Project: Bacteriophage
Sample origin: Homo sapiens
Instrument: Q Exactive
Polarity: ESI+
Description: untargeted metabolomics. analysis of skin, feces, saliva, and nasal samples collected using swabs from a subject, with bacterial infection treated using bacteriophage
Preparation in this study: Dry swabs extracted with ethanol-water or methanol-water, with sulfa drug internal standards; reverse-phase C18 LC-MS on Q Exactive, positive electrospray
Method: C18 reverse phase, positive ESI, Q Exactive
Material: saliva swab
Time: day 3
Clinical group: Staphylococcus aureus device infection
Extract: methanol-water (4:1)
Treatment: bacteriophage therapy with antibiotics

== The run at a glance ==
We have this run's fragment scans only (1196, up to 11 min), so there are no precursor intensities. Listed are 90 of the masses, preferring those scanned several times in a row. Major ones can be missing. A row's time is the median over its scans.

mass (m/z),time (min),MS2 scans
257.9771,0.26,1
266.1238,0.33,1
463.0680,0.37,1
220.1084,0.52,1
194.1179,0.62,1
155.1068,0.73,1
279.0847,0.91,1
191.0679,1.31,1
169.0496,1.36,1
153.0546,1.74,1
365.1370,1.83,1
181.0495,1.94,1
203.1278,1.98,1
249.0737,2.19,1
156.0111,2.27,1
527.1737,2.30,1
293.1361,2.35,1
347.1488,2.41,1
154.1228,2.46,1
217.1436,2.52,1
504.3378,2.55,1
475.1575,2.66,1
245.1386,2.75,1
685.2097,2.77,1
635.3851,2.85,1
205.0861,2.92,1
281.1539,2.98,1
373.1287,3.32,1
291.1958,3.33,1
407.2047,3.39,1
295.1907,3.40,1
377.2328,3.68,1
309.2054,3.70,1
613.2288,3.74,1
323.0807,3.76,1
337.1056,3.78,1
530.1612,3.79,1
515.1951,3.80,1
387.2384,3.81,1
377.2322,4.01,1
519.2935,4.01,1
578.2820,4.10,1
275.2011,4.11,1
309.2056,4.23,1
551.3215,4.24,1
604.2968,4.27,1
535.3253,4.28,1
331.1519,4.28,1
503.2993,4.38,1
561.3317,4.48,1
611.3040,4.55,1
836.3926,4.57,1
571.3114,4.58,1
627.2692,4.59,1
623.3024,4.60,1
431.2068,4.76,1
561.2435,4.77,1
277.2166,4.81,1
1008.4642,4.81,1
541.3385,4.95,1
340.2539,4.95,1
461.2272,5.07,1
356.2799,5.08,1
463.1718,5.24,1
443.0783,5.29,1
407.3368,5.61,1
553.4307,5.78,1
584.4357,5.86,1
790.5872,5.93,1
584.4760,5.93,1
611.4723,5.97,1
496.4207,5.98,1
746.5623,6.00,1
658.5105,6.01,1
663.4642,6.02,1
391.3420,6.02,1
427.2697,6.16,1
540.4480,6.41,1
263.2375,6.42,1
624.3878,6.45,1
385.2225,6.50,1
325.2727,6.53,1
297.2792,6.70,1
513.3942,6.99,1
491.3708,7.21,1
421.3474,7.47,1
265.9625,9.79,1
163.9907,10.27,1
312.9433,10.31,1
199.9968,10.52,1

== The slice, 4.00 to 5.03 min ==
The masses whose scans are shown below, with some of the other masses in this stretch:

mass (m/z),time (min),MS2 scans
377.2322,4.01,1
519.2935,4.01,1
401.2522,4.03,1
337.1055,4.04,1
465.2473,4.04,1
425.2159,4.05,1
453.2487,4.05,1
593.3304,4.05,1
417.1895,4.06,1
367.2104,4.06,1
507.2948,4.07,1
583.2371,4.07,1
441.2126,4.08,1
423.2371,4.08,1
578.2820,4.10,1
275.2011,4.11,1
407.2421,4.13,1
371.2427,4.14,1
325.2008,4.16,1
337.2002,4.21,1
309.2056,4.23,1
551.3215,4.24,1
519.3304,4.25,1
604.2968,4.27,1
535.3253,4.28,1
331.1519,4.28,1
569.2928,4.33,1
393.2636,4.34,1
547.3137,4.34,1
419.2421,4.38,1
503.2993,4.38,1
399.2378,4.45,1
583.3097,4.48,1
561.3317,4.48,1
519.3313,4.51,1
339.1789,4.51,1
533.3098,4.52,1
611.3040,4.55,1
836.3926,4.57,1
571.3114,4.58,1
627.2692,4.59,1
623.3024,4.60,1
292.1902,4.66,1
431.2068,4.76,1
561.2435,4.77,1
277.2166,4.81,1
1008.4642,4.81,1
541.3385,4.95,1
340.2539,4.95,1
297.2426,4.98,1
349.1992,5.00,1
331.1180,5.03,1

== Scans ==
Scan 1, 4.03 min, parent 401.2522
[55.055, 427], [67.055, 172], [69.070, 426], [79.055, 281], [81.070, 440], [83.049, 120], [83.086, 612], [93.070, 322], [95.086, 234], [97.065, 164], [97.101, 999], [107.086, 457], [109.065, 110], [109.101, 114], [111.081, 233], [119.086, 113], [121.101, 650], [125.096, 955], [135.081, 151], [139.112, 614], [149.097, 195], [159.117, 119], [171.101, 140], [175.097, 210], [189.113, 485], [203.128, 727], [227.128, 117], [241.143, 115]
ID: Best ion formula, uncertain: C21H37O7+. A better scan would help confirm this.
Peaks: 55.055: C4H7+; 67.055: C5H7+; 69.070: C5H9+; 79.055: C6H7+; 81.070: C6H9+; 83.049: C5H7O+; 83.086: C6H11+; 93.070: C7H9+; 95.086: C7H11+; 97.065: C6H9O+; 97.101: C7H13+; 107.086: C8H11+; 109.065: C7H9O+; 109.101: C8H13+; 111.081: C7H11O+; 119.086: C9H11+; 121.101: C9H13+; 125.096: C8H13O+; 135.081: C9H11O+; 139.112: C9H15O+; 149.097: C10H13O+; 159.117: C12H15+; 171.101: C9H15O3+; 175.097: C8H15O4+; 189.113: C9H17O4+; 203.128: C10H19O4+ (C11H18O3 lost); 227.128: C12H19O4+ (C9H18O3 lost)

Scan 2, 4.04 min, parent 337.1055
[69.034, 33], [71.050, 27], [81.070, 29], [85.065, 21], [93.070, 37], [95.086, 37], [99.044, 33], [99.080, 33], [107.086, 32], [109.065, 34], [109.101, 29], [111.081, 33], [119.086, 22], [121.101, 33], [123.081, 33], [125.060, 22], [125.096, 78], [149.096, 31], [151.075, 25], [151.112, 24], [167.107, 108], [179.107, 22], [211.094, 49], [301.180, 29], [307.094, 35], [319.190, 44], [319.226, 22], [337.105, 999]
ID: Best ion formula, uncertain: C18H18NaO5+.
Peaks: 69.034: C4H5O+; 71.050: C4H7O+; 81.070: C6H9+; 85.065: C5H9O+; 93.070: C7H9+; 95.086: C7H11+; 99.044: C5H7O2+; 99.080: C6H11O+; 107.086: C8H11+; 109.065: C7H9O+; 109.101: C8H13+; 111.081: C7H11O+; 119.086: C9H11+; 121.101: C9H13+; 123.081: C8H11O+; 125.060: C7H9O2+; 125.096: C8H13O+; 149.096: C10H13O+ (C8H5NaO4 lost); 151.075: C9H11O2+ (C9H7NaO3 lost); 151.112: C10H15O+ (C8H3NaO4 lost); 167.107: C10H15O2+ (C8H3NaO3 lost); 179.107: C11H15O2+ (C7H3NaO3 lost); 307.094: C17H16NaO4+ (CH2O lost); 337.105: C18H18NaO5+ precursor

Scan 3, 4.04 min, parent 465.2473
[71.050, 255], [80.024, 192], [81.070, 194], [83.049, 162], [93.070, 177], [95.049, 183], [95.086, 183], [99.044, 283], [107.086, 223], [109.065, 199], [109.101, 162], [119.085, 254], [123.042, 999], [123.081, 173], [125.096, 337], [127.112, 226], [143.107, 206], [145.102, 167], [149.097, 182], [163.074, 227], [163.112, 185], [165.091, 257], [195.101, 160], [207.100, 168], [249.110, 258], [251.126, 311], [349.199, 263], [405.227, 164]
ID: Best ion formula, uncertain: C23H38NaO8+. A better scan would help confirm this.
Peaks: 71.050: C4H7O+; 81.070: C6H9+; 83.049: C5H7O+; 93.070: C7H9+; 95.049: C6H7O+; 95.086: C7H11+; 99.044: C5H7O2+; 107.086: C8H11+; 109.065: C7H9O+; 109.101: C8H13+; 119.085: C9H11+; 123.042: C5H8NaO2+; 123.081: C8H11O+; 125.096: C8H13O+; 127.112: C8H15O+; 143.107: C8H15O2+; 145.102: C11H13+; 149.097: C10H13O+; 163.112: C11H15O+; 165.091: C10H13O2+; 195.101: C11H15O3+; 207.100: C10H16NaO3+; 249.110: C12H18NaO4+; 251.126: C12H20NaO4+; 349.199: C18H30NaO5+ (C5H8O3 lost)

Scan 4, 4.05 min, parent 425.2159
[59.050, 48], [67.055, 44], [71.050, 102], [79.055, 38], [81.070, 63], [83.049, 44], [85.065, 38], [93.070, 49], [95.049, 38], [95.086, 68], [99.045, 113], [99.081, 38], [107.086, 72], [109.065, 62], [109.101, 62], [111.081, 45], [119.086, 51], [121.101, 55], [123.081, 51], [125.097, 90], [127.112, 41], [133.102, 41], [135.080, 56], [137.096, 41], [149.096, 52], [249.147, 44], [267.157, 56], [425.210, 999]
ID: Fragments with one fitting formula: 149.096 C10H13O+, 135.080 C9H11O+, 133.102 C10H13+, 127.112 C8H15O+, 125.097 C8H13O+, 123.081 C8H11O+, 121.101 C9H13+, 119.086 C9H11+, 111.081 C7H11O+, 109.101 C8H13+, 109.065 C7H9O+, 107.086 C8H11+, 99.081 C6H11O+, 99.045 C5H7O2+, 95.086 C7H11+, 95.049 C6H7O+, 93.070 C7H9+, 85.065 C5H9O+, 83.049 C5H7O+, 81.070 C6H9+, 79.055 C6H7+, 71.050 C4H7O+, 67.055 C5H7+, 59.050 C3H7O+. Candidate ion formulas, none certain: C20H34NaO8+ 0.10.

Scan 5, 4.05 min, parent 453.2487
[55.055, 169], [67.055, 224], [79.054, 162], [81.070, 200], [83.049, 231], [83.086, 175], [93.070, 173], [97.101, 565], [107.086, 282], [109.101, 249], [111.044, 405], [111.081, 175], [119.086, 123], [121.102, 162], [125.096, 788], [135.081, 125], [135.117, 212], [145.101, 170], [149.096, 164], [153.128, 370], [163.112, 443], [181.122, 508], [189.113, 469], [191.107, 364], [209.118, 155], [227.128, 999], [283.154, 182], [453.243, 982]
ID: The ion at 227.128 would be the monomer if this is a proton-bound dimer. Candidate ion formulas, none certain: C24H37O8+ 0.88. If C24H37O8+: assigned product ions: 283.154 C15H23O5+, 227.128 C12H19O4+, 209.118 C12H17O3+, 191.107 C12H15O2+, 189.113 C9H17O4+, 181.122 C11H17O2+, 163.112 C11H15O+, 153.128 C10H17O+, 149.096 C10H13O+, 145.101 C11H13+, 135.117 C10H15+, 135.081 C9H11O+, 125.096 C8H13O+, 121.102 C9H13+, 119.086 C9H11+, 111.081 C7H11O+, 111.044 C6H7O2+, 109.101 C8H13+, 107.086 C8H11+, 97.101 C7H13+, 93.070 C7H9+, 83.086 C6H11+, 83.049 C5H7O+, 81.070 C6H9+, 79.054 C6H7+, 67.055 C5H7+, 55.055 C4H7+.

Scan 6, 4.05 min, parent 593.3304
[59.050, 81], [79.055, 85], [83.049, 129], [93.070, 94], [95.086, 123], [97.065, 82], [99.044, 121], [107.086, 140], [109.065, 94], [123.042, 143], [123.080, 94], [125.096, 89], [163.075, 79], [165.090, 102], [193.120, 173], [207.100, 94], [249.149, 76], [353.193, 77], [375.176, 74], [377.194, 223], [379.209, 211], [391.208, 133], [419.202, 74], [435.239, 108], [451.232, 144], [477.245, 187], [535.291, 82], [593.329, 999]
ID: Fragments with one fitting formula: 125.096 C8H13O+, 123.080 C8H11O+, 109.065 C7H9O+, 107.086 C8H11+, 99.044 C5H7O2+, 97.065 C6H9O+, 95.086 C7H11+, 93.070 C7H9+, 83.049 C5H7O+, 79.055 C6H7+, 59.050 C3H7O+. Candidate ion formulas, none certain: C30H50NaO10+ 0.24.

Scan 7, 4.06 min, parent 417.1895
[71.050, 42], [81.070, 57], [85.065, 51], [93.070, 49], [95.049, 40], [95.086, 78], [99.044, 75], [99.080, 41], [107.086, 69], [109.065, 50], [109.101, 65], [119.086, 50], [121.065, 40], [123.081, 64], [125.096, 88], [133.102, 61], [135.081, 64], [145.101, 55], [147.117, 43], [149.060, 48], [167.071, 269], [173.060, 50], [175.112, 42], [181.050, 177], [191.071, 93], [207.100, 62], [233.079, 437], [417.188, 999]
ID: C21H30NaO7+; most likely C21H30O7 as [M+Na]+. No structure assigned. A better scan would help confirm this.
Peaks: 71.050: C4H7O+; 81.070: C6H9+; 85.065: C5H9O+; 93.070: C7H9+; 95.049: C6H7O+; 95.086: C7H11+; 99.044: C5H7O2+; 99.080: C6H11O+; 107.086: C8H11+; 109.065: C7H9O+; 109.101: C8H13+; 119.086: C9H11+; 121.065: C8H9O+; 123.081: C8H11O+; 125.096: C8H13O+; 133.102: C10H13+; 135.081: C9H11O+; 145.101: C11H13+; 147.117: C11H15+; 149.060: C9H9O2+; 167.071: C9H11O3+; 173.060: C11H9O2+; 175.112: C12H15O+; 181.050: C9H9O4+; 191.071: C11H11O3+; 207.100: C10H16NaO3+; 233.079: C11H14NaO4+ (C10H16O3 lost); 417.188: C21H30NaO7+ precursor

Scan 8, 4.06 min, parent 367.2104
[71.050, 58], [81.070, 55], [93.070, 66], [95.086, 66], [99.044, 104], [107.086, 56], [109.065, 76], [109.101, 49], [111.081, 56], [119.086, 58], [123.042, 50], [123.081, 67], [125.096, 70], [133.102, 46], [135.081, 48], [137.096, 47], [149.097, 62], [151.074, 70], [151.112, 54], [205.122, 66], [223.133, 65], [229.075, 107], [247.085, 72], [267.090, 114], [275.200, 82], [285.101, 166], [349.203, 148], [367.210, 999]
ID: Best ion formula, uncertain: C18H32NaO6+. A better scan would help confirm this.
Peaks: 71.050: C4H7O+; 81.070: C6H9+; 93.070: C7H9+; 95.086: C7H11+; 99.044: C5H7O2+; 107.086: C8H11+; 109.065: C7H9O+; 109.101: C8H13+; 111.081: C7H11O+; 119.086: C9H11+; 123.042: C5H8NaO2+; 123.081: C8H11O+; 125.096: C8H13O+; 133.102: C10H13+; 135.081: C9H11O+; 137.096: C9H13O+; 149.097: C10H13O+; 151.074: C7H12NaO2+; 151.112: C10H15O+; 223.133: C13H19O3+; 367.210: C18H32NaO6+ precursor

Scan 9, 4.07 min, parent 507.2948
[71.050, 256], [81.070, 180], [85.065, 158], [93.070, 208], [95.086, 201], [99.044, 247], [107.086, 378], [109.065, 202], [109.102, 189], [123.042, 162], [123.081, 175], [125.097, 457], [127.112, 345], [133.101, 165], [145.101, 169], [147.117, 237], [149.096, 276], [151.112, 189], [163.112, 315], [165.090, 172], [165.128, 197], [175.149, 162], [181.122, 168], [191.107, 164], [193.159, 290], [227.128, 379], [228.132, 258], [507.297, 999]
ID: Candidate ion formulas, none certain: C28H43O8+ 0.51. If C28H43O8+: assigned ions: 227.128 C12H19O4+, 193.159 C13H21O+, 191.107 C12H15O2+, 181.122 C11H17O2+, 175.149 C13H19+, 165.128 C11H17O+, 163.112 C11H15O+, 151.112 C10H15O+, 149.096 C10H13O+, 147.117 C11H15+, 145.101 C11H13+, 133.101 C10H13+, 127.112 C8H15O+, 125.097 C8H13O+, 123.081 C8H11O+, 109.102 C8H13+, 109.065 C7H9O+, 107.086 C8H11+, 99.044 C5H7O2+, 95.086 C7H11+, 93.070 C7H9+, 85.065 C5H9O+, 81.070 C6H9+, 71.050 C4H7O+.

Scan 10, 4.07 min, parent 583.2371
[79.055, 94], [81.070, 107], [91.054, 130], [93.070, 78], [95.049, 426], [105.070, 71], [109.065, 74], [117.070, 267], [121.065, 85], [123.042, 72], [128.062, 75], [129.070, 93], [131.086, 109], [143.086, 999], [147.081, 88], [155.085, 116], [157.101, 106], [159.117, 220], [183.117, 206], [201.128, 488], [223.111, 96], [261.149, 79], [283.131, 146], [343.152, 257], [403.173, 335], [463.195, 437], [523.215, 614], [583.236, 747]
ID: Best ion formula, uncertain: C26H40NaO13+.
Peaks: 79.055: C6H7+; 81.070: C6H9+; 91.054: C7H7+; 93.070: C7H9+; 95.049: C6H7O+; 105.070: C8H9+; 109.065: C7H9O+; 117.070: C9H9+; 121.065: C8H9O+; 123.042: C5H8NaO2+; 129.070: C10H9+; 131.086: C10H11+; 143.086: C11H11+; 147.081: C10H11O+; 155.085: C12H11+; 157.101: C12H13+; 159.117: C12H15+; 183.117: C14H15+; 201.128: C14H17O+; 261.149: C16H21O3+; 283.131: C16H20NaO3+; 343.152: C18H24NaO5+; 403.173: C20H28NaO7+ (C6H12O6 lost); 463.195: C22H32NaO9+ (C4H8O4 lost); 523.215: C24H36NaO11+ (C2H4O2 lost); 583.236: C26H40NaO13+ precursor

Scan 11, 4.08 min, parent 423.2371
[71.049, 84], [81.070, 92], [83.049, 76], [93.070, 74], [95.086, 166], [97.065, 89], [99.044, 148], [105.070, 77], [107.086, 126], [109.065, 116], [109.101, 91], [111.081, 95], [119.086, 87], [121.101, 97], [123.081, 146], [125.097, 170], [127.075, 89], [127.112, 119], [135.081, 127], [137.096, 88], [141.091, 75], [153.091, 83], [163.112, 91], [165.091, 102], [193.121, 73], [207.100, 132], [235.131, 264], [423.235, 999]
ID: C21H36NaO7+; most likely C21H36O7 as [M+Na]+. No structure assigned.
Peaks: 71.049: C4H7O+; 81.070: C6H9+; 83.049: C5H7O+; 93.070: C7H9+; 95.086: C7H11+; 97.065: C6H9O+; 99.044: C5H7O2+; 105.070: C8H9+; 107.086: C8H11+; 109.065: C7H9O+; 109.101: C8H13+; 111.081: C7H11O+; 119.086: C9H11+; 121.101: C9H13+; 123.081: C8H11O+; 125.097: C8H13O+; 127.075: C7H11O2+; 127.112: C8H15O+; 135.081: C9H11O+; 137.096: C9H13O+; 141.091: C8H13O2+; 153.091: C9H13O2+; 163.112: C11H15O+; 165.091: C10H13O2+; 193.121: C10H18NaO2+; 207.100: C10H16NaO3+; 235.131: C12H20NaO3+ (C9H16O4 lost); 423.235: C21H36NaO7+ precursor

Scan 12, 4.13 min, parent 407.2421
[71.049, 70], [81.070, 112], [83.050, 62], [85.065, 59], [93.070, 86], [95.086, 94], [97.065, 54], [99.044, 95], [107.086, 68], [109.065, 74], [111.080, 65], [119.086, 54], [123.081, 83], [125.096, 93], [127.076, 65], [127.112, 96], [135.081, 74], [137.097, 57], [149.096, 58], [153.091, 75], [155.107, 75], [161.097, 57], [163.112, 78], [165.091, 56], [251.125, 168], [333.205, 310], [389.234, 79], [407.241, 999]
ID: Fragments with one fitting formula: 165.091 C10H13O2+, 163.112 C11H15O+, 155.107 C9H15O2+, 153.091 C9H13O2+, 149.096 C10H13O+, 137.097 C9H13O+, 135.081 C9H11O+, 127.112 C8H15O+, 127.076 C7H11O2+, 125.096 C8H13O+, 123.081 C8H11O+, 119.086 C9H11+, 111.080 C7H11O+, 109.065 C7H9O+, 107.086 C8H11+, 99.044 C5H7O2+, 97.065 C6H9O+, 95.086 C7H11+, 93.070 C7H9+, 85.065 C5H9O+, 83.050 C5H7O+, 81.070 C6H9+, 71.049 C4H7O+.

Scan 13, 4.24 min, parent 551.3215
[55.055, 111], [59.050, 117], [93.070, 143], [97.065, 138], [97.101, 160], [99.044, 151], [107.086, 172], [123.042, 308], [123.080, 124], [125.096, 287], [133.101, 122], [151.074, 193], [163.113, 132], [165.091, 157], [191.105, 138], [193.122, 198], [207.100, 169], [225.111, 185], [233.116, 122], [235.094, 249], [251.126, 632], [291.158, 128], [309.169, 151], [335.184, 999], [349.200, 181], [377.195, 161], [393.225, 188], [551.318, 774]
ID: Best ion formula, uncertain: C28H48NaO9+.
Peaks: 55.055: C4H7+; 59.050: C3H7O+; 93.070: C7H9+; 97.065: C6H9O+; 97.101: C7H13+; 99.044: C5H7O2+; 107.086: C8H11+; 123.042: C5H8NaO2+; 123.080: C8H11O+; 125.096: C8H13O+; 133.101: C10H13+; 151.074: C7H12NaO2+; 163.113: C11H15O+; 165.091: C10H13O2+; 191.105: C10H16NaO2+; 193.122: C12H17O2+; 207.100: C10H16NaO3+; 225.111: C10H18NaO4+; 233.116: C12H18NaO3+; 235.094: C11H16NaO4+; 251.126: C12H20NaO4+; 291.158: C15H24NaO4+; 309.169: C15H26NaO5+; 335.184: C17H28NaO5+; 349.200: C18H30NaO5+; 393.225: C20H34NaO6+ (C8H14O3 lost); 551.318: C28H48NaO9+ precursor

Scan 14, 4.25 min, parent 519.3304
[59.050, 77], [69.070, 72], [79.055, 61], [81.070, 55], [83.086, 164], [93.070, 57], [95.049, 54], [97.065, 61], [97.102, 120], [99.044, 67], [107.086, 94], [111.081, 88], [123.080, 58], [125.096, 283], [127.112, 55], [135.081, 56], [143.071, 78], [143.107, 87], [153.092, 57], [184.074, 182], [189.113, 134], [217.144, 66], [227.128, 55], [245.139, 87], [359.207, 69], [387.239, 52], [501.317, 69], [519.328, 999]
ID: Candidate ion formulas, none certain: C30H47O7+ 0.70; C28H48NaO7+ 0.11. The first would be C30H46O7 as [M+H]+. If C30H47O7+: fragments: 387.239 C20H35O7+, 359.207 C18H31O7+, 245.139 C12H21O5+, 227.128 C12H19O4+, 217.144 C11H21O4+, 189.113 C9H17O4+, 153.092 C9H13O2+, 143.107 C8H15O2+, 143.071 C7H11O3+, 135.081 C9H11O+, 127.112 C8H15O+, 125.096 C8H13O+, 123.080 C8H11O+, 111.081 C7H11O+, 107.086 C8H11+, 99.044 C5H7O2+, 97.102 C7H13+, 97.065 C6H9O+, 95.049 C6H7O+, 93.070 C7H9+, 83.086 C6H11+, 81.070 C6H9+, 79.055 C6H7+, 69.070 C5H9+, 59.050 C3H7O+.

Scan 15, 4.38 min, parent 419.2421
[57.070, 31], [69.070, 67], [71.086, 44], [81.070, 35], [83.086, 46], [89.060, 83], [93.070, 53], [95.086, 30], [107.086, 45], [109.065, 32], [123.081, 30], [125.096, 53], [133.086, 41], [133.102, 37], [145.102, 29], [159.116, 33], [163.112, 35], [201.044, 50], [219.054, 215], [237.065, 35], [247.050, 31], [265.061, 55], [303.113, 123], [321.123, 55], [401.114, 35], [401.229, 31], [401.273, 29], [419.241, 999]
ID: Best ion formula, uncertain: C22H36NaO6+. A better scan would help confirm this.
Peaks: 57.070: C4H9+; 69.070: C5H9+; 71.086: C5H11+; 81.070: C6H9+; 83.086: C6H11+; 93.070: C7H9+; 95.086: C7H11+; 107.086: C8H11+; 109.065: C7H9O+; 123.081: C8H11O+; 125.096: C8H13O+; 133.102: C10H13+; 145.102: C11H13+; 159.116: C12H15+; 163.112: C11H15O+; 419.241: C22H36NaO6+ precursor

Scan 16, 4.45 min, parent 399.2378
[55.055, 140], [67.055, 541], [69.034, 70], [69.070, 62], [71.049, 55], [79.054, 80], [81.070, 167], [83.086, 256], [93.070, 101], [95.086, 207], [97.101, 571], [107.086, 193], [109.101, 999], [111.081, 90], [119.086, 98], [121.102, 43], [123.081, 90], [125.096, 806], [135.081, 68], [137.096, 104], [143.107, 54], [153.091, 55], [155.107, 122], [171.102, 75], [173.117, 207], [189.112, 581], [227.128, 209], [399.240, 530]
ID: C21H35O7+; most likely C21H34O7 as [M+H]+. No structure assigned.
Peaks: 55.055: C4H7+; 67.055: C5H7+; 69.034: C4H5O+; 69.070: C5H9+; 71.049: C4H7O+; 79.054: C6H7+; 81.070: C6H9+; 83.086: C6H11+; 93.070: C7H9+; 95.086: C7H11+; 97.101: C7H13+; 107.086: C8H11+; 109.101: C8H13+; 111.081: C7H11O+; 119.086: C9H11+; 121.102: C9H13+; 123.081: C8H11O+; 125.096: C8H13O+; 135.081: C9H11O+; 137.096: C9H13O+; 143.107: C8H15O2+; 153.091: C9H13O2+; 155.107: C9H15O2+; 171.102: C9H15O3+; 173.117: C9H17O3+; 189.112: C9H17O4+; 227.128: C12H19O4+ (C9H16O3 lost); 399.240: C21H35O7+ precursor

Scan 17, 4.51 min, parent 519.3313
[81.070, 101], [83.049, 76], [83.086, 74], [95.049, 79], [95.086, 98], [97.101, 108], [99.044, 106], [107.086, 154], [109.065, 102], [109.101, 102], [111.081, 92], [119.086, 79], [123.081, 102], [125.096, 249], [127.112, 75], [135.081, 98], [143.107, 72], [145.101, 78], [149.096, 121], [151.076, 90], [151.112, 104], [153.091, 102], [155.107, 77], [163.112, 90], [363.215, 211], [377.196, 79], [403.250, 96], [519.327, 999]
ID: Fragments with one fitting formula: 163.112 C11H15O+, 155.107 C9H15O2+, 151.112 C10H15O+, 149.096 C10H13O+, 145.101 C11H13+, 143.107 C8H15O2+, 135.081 C9H11O+, 127.112 C8H15O+, 125.096 C8H13O+, 123.081 C8H11O+, 119.086 C9H11+, 111.081 C7H11O+, 109.101 C8H13+, 109.065 C7H9O+, 107.086 C8H11+, 99.044 C5H7O2+, 97.101 C7H13+, 95.086 C7H11+, 95.049 C6H7O+, 83.086 C6H11+, 83.049 C5H7O+, 81.070 C6H9+. Candidate ion formulas, none certain: C29H44N4NaO3+ 0.09.

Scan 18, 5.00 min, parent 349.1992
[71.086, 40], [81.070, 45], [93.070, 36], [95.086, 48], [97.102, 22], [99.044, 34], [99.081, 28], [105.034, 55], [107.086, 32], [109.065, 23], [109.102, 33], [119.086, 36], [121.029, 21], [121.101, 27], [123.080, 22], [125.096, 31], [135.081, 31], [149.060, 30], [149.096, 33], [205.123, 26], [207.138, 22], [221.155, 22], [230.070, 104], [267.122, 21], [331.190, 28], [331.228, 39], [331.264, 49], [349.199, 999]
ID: Best ion formula, uncertain: C18H30NaO5+. Another ion of the same compound would help confirm this.
Peaks: 71.086: C5H11+; 81.070: C6H9+; 93.070: C7H9+; 95.086: C7H11+; 97.102: C7H13+; 99.044: C5H7O2+; 99.081: C6H11O+; 105.034: C7H5O+; 107.086: C8H11+; 109.065: C7H9O+; 109.102: C8H13+; 119.086: C9H11+; 121.029: C7H5O2+; 121.101: C9H13+; 123.080: C8H11O+; 125.096: C8H13O+; 135.081: C9H11O+; 149.060: C9H9O2+; 149.096: C10H13O+; 205.123: C13H17O2+; 207.138: C13H19O2+ (C5H11NaO3 lost); 221.155: C14H21O2+ (C4H9NaO3 lost); 349.199: C18H30NaO5+ precursor

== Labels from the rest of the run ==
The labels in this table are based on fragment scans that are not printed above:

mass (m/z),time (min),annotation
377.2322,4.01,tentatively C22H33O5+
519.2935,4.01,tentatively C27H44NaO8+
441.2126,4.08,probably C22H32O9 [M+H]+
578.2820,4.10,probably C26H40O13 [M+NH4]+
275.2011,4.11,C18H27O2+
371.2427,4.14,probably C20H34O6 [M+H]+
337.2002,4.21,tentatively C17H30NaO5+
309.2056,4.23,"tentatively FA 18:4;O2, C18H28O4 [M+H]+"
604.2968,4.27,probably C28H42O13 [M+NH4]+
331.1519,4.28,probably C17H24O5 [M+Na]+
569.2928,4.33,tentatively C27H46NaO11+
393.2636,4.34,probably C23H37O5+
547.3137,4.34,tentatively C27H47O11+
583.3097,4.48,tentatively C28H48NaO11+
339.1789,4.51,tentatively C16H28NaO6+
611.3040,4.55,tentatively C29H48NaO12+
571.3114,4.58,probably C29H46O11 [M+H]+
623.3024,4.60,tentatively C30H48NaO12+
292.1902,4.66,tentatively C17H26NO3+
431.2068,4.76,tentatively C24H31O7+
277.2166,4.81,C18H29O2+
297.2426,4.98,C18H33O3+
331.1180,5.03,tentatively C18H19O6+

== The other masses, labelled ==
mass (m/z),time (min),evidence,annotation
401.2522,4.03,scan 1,tentatively C21H37O7+
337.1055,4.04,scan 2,tentatively C18H18NaO5+
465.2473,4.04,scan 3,tentatively C23H38NaO8+
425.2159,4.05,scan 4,unassigned
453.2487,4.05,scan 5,unassigned
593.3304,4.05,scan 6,unassigned
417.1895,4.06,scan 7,probably C21H30O7 [M+Na]+
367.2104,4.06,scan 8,tentatively C18H32NaO6+
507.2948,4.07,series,"probably an ethoxylated polymer, in a series with steps of C2H4O"
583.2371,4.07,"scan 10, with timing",probably [M+Na]+ of the molecule that gives 578.2820 (C26H40O13)
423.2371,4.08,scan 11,probably C21H36O7 [M+Na]+
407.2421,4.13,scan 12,unassigned
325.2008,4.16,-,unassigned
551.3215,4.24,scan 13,"tentatively C28H48NaO9+, in a PEG-type series, so probably a contaminant"
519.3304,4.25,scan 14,unassigned
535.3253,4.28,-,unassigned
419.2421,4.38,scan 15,"tentatively C22H36NaO6+, in a PEG-type series, so probably a contaminant"
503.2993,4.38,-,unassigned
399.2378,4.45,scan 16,probably C21H34O7 [M+H]+
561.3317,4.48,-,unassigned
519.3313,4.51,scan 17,unassigned
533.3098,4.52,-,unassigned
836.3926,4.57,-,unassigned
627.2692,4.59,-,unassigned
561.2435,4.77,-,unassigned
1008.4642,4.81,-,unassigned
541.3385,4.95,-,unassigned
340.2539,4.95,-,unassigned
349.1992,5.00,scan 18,tentatively C18H30NaO5+

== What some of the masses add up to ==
- At 4.10 min, 2 masses probably come from one molecule, C26H40O13: 578.2820 [M+NH4]+ and 583.2371 [M+Na]+.